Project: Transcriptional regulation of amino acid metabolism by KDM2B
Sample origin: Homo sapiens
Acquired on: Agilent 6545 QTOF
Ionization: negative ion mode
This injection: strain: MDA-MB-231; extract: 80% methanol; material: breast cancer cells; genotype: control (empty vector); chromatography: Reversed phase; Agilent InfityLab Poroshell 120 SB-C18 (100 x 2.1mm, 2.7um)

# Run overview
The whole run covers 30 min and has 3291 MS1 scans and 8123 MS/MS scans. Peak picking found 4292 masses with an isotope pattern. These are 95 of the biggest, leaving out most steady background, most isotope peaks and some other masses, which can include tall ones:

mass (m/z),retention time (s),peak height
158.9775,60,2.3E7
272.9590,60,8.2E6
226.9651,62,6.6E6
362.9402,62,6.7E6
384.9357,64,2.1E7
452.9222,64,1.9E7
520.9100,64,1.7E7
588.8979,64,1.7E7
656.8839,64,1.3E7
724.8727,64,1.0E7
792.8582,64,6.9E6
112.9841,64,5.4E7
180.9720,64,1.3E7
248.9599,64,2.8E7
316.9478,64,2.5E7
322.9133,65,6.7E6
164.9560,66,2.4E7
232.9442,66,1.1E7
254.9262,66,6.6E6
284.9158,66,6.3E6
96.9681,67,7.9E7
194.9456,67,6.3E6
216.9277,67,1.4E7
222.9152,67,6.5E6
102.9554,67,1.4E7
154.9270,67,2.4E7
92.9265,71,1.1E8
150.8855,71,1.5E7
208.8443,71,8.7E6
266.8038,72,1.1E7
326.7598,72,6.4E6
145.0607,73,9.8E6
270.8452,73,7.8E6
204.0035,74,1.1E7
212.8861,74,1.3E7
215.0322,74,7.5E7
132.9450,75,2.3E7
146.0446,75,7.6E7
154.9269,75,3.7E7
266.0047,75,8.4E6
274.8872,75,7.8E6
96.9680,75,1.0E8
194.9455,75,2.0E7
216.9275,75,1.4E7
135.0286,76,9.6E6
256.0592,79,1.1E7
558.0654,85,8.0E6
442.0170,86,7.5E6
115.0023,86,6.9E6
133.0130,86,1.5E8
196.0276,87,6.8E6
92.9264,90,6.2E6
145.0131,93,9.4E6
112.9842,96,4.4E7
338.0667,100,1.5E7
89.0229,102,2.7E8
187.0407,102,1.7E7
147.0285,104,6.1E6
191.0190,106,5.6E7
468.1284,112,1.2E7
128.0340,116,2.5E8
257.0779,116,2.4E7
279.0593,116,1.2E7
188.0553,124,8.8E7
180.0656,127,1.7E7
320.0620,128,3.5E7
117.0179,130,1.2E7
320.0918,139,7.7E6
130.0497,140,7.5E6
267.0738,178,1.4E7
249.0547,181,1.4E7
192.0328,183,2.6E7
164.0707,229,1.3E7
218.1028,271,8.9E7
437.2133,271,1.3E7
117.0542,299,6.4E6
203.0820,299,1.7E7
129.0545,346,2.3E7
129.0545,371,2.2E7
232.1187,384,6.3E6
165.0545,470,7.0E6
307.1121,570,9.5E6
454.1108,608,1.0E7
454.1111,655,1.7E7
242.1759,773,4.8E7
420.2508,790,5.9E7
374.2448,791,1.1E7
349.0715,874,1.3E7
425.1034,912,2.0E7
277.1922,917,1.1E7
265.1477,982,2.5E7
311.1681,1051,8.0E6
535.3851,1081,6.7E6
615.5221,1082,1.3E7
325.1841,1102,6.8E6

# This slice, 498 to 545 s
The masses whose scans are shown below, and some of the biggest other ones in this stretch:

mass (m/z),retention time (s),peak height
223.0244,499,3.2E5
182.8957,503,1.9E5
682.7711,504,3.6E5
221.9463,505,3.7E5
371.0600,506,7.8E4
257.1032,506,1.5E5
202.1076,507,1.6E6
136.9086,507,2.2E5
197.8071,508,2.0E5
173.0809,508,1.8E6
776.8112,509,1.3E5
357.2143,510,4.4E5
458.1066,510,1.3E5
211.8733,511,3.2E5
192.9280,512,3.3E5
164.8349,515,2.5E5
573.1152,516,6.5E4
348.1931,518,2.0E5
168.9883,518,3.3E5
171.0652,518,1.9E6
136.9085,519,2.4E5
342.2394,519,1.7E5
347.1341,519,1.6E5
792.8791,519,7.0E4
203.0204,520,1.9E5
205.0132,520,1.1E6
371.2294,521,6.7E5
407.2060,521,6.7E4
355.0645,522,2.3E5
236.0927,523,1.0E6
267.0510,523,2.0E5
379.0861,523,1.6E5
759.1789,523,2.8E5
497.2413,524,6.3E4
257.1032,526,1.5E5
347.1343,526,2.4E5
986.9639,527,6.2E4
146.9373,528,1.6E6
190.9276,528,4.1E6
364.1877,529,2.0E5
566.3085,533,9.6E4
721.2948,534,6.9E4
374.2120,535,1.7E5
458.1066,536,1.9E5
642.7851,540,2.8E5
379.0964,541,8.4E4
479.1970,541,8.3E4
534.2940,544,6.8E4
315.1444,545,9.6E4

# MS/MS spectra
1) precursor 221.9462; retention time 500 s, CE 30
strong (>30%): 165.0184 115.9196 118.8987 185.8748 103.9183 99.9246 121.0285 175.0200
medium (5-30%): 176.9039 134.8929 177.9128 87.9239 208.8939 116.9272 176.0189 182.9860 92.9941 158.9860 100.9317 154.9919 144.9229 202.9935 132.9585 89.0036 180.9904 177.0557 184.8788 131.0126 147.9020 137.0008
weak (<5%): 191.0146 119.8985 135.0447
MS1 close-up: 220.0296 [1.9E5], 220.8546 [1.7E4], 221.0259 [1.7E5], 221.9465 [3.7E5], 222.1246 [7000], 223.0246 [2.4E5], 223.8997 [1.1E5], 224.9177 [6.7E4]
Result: Reads as inorganic or metal-containing ion.

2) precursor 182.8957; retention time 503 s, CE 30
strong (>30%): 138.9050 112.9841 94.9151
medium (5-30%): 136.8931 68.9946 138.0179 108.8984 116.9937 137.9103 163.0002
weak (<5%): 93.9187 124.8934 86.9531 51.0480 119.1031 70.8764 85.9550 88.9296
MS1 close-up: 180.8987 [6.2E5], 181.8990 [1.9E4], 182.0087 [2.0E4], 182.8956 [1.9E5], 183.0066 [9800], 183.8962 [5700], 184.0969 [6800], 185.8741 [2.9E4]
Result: Reads as inorganic or metal-containing ion.

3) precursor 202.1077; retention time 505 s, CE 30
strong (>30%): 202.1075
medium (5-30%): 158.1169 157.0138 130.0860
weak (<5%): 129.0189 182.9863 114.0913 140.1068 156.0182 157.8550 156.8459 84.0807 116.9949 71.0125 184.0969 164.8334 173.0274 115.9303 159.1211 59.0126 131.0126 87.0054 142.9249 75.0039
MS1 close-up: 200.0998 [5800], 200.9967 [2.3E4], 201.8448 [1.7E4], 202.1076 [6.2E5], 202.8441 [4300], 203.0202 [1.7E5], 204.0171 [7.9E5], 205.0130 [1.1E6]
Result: Likely formula C9H17NO4 ([M-H]-, ion C9H16NO4-). Likely class: Carboxylic acids and derivatives.
Fragment ions: 71.0125 = C3H3O2- loss of C6H13NO2; 84.0807 = C5H10N- loss of C4H6O4; 114.0913 = C6H12NO- loss of C3H4O3; 129.0189 = C5H5O4- loss of C4H11N; 130.0860 = C6H12NO2- loss of C3H4O2; 140.1068 = C8H14NO- loss of CH2O3; 158.1169 = C8H16NO2- loss of CO2; 184.0969 = C9H14NO3- loss of H2O; 202.1075 = precursor

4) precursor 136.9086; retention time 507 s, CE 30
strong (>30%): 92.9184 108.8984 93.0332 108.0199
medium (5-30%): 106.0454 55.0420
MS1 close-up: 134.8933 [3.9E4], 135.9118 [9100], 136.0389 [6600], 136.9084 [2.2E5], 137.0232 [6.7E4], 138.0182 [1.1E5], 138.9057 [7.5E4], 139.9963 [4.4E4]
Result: Reads as inorganic or metal-containing ion.

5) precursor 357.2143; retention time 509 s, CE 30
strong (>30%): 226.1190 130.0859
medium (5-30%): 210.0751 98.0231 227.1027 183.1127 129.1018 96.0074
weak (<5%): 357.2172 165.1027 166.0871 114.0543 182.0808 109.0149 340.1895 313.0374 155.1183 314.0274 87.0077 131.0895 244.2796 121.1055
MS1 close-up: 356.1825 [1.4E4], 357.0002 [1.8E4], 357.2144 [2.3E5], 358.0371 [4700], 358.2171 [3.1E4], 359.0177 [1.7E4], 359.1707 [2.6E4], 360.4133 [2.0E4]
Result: Composition C16H29N4O5-; not identified further.
Fragment ions: 98.0231 = C4H4NO2-; 129.1018 = C6H13N2O-; 130.0859 = C6H12NO2-; 183.1127 = C9H15N2O2- loss of C7H14N2O3; 210.0751 = C10H12NO4- loss of C6H17N3O; 226.1190 = C12H18O4-•; 227.1027 = C10H15N2O4- loss of C6H14N2O

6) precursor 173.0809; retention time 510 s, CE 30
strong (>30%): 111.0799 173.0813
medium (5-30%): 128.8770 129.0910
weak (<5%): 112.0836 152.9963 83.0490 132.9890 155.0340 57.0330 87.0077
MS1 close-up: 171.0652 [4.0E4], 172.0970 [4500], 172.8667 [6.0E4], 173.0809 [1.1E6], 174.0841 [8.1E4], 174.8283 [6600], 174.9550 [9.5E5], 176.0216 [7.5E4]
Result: Likely formula C8H14O4 ([M-H]-, ion C8H13O4-).
Chance of each structure for C8H14O4 [M-H]-: Suberic acid, O=C(O)CCCCCCC(=O)O (0.23); other (0.77)
Fragment ions: 111.0799 = C7H11O- loss of CH2O3; 129.0910 = C7H13O2- loss of CO2; 173.0813 = precursor

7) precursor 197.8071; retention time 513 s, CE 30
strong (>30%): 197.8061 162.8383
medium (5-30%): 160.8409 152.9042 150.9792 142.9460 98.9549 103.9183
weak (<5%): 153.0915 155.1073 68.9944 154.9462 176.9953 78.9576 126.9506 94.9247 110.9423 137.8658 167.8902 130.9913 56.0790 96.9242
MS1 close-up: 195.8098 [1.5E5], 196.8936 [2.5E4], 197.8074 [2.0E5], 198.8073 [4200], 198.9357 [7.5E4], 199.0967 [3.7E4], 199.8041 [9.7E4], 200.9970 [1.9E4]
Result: Reads as inorganic or metal-containing ion.

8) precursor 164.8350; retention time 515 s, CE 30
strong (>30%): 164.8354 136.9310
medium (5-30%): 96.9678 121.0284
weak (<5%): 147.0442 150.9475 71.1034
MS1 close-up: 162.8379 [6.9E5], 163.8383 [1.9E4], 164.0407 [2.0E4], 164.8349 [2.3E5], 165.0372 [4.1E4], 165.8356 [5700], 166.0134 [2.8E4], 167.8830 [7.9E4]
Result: Reads as inorganic or metal-containing ion. This scan alone may not settle the call.

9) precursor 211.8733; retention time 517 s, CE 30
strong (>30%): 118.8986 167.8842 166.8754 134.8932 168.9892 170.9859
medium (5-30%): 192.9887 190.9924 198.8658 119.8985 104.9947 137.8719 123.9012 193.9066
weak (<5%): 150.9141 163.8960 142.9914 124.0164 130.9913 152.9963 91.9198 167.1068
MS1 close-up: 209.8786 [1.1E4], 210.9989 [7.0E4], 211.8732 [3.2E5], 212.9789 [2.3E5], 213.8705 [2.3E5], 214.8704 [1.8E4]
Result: Reads as inorganic or metal-containing ion.

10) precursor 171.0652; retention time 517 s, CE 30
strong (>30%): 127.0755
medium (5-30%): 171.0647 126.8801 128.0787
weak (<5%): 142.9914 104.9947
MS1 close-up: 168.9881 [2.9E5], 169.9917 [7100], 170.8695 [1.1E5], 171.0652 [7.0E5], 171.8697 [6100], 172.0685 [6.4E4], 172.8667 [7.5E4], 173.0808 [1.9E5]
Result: Likely formula C8H12O4 ([M-H]-, ion C8H11O4-).
Fragment ions: 127.0755 = C7H11O2- loss of CO2; 171.0647 = precursor

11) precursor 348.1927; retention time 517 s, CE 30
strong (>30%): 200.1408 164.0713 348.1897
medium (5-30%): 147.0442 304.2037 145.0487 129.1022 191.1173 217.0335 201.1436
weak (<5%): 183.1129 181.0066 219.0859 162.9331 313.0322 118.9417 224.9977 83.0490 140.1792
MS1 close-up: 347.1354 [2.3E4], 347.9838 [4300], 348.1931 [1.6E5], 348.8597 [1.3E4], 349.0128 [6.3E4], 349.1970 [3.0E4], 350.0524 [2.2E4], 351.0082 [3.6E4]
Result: Likely formula C18H27N3O4 ([M-H]-, ion C18H26N3O4-). Likely class: Polypeptides.
Chance of each structure for C18H27N3O4 [M-H]-: Leu-Ala-Phe, CC(C)CC(N)C(=O)NC(C)C(=O)NC(Cc1ccccc1)C(=O)O (0.18); Ile-Ala-Phe, CCC(C)C(N)C(=O)NC(C)C(=O)NC(Cc1ccccc1)C(=O)O (0.06); other (0.76)
Fragment ions: 129.1022 = C6H13N2O-; 145.0487 = C6H9O4-; 147.0442 = C9H7O2-; 164.0713 = C9H10NO2- loss of C9H16N2O2; 183.1129 = C9H15N2O2- loss of C9H11NO2; 191.1173 = C11H15N2O- loss of C7H11NO3; 348.1897 = precursor

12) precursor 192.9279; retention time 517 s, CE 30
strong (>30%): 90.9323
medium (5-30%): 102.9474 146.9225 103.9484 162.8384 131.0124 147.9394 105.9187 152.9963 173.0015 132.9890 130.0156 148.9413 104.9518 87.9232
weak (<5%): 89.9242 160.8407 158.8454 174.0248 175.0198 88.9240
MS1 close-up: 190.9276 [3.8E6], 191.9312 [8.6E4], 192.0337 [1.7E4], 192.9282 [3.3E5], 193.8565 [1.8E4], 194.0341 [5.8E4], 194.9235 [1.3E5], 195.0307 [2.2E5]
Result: Reads as inorganic or metal-containing ion.

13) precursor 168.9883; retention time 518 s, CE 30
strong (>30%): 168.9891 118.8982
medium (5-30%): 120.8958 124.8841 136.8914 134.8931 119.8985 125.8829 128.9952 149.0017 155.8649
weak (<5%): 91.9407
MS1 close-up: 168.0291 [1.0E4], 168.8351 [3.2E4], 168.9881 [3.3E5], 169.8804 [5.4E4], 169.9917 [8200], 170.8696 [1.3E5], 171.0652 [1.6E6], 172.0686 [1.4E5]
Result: Reads as inorganic or metal-containing ion.

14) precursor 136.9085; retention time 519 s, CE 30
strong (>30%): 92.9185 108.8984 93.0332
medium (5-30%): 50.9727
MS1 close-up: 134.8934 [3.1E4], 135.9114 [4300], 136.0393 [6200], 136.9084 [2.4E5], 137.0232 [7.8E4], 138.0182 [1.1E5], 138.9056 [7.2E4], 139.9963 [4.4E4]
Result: Reads as inorganic or metal-containing ion.

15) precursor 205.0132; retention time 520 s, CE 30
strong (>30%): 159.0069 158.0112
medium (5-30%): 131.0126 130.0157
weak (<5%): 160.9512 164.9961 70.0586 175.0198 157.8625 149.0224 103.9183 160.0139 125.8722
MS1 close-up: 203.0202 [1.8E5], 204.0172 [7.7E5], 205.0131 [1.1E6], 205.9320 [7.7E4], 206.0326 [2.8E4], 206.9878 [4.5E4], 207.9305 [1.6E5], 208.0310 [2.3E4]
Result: Mass differences fit CH2O2 to 159.0069, C2H2O3 to 131.0126. Candidate ion formulas, none certain: C5H6ClN4O3-, score 0.82. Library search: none.

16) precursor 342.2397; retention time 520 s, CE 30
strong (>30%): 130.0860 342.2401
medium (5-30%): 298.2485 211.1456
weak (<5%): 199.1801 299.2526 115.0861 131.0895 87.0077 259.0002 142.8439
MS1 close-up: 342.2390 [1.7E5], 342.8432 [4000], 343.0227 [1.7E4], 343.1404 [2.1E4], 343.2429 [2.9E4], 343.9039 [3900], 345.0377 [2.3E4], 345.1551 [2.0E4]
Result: Mass differences fit CO2 to 298.2485. Candidate ion formulas, none certain: C17H32N3O4-, score 0.83. Top candidate: [M-H]- of C17H33N3O4. Assuming C17H32N3O4-: assigned product ions: 298.2485 C16H32N3O2-, 199.1801 C11H23N2O-, 130.0860 C6H12NO2-. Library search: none.

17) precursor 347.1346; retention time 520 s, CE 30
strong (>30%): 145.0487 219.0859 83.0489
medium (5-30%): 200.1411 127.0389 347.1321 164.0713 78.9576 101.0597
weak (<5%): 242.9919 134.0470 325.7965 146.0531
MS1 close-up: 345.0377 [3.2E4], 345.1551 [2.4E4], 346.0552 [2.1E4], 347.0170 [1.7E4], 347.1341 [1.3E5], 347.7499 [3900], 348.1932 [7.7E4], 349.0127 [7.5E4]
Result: Composition C15H23O9-; not identified further.
Fragment ions: 83.0489 = C5H7O-; 101.0597 = C5H9O2-; 127.0389 = C6H7O3-; 145.0487 = C6H9O4-; 219.0859 = C9H15O6- loss of C6H8O3; 347.1321 = precursor

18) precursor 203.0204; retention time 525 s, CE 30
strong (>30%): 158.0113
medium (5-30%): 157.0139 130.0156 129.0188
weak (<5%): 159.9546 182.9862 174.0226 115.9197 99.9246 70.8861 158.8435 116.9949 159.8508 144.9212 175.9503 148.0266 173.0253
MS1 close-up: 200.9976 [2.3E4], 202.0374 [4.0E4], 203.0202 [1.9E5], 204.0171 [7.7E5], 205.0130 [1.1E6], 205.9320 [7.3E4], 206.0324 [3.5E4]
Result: Mass differences fit CH2O2 to 157.0139. Formula: undetermined. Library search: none.

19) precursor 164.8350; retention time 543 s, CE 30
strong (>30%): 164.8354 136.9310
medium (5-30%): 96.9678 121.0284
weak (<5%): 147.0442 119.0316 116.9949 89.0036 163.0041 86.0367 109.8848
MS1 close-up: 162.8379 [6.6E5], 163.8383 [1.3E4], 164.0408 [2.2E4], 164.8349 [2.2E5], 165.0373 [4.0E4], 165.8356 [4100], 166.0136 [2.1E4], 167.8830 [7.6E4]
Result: Reads as inorganic or metal-containing ion.

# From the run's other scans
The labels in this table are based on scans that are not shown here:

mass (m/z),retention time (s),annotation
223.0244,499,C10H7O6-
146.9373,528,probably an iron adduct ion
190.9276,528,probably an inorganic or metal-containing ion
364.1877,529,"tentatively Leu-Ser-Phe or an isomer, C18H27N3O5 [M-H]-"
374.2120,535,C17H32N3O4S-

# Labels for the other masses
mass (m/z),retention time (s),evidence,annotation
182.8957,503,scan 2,probably an inorganic or metal-containing ion
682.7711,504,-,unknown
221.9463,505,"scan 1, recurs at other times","probably an inorganic or metal-containing ion (perhaps background, or a peak's tail)"
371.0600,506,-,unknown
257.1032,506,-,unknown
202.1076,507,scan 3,probably C9H17NO4 [M-H]-
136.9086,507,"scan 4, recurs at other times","probably an inorganic or metal-containing ion (perhaps background, or a peak's tail)"
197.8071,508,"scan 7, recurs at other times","probably an inorganic or metal-containing ion (perhaps background, or a peak's tail)"
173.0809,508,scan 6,probably C8H14O4 [M-H]-
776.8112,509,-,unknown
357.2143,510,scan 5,C16H29N4O5-
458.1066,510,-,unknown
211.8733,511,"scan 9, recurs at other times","probably an inorganic or metal-containing ion (perhaps background, or a peak's tail)"
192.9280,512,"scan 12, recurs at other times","probably an inorganic or metal-containing ion (perhaps background, or a peak's tail)"
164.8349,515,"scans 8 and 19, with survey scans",probably an isotope peak of 162.8379
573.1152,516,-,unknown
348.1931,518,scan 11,probably C18H27N3O4 [M-H]-
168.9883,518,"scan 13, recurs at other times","probably an inorganic or metal-containing ion (perhaps background, or a peak's tail)"
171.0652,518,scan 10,probably C8H12O4 [M-H]-
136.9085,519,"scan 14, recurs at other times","probably an inorganic or metal-containing ion (perhaps background, or a peak's tail)"
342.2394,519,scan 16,unknown
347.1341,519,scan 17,C15H23O9-
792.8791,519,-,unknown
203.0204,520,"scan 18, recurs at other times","unknown (perhaps background, or a peak's tail)"
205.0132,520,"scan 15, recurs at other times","unknown (perhaps background, or a peak's tail)"
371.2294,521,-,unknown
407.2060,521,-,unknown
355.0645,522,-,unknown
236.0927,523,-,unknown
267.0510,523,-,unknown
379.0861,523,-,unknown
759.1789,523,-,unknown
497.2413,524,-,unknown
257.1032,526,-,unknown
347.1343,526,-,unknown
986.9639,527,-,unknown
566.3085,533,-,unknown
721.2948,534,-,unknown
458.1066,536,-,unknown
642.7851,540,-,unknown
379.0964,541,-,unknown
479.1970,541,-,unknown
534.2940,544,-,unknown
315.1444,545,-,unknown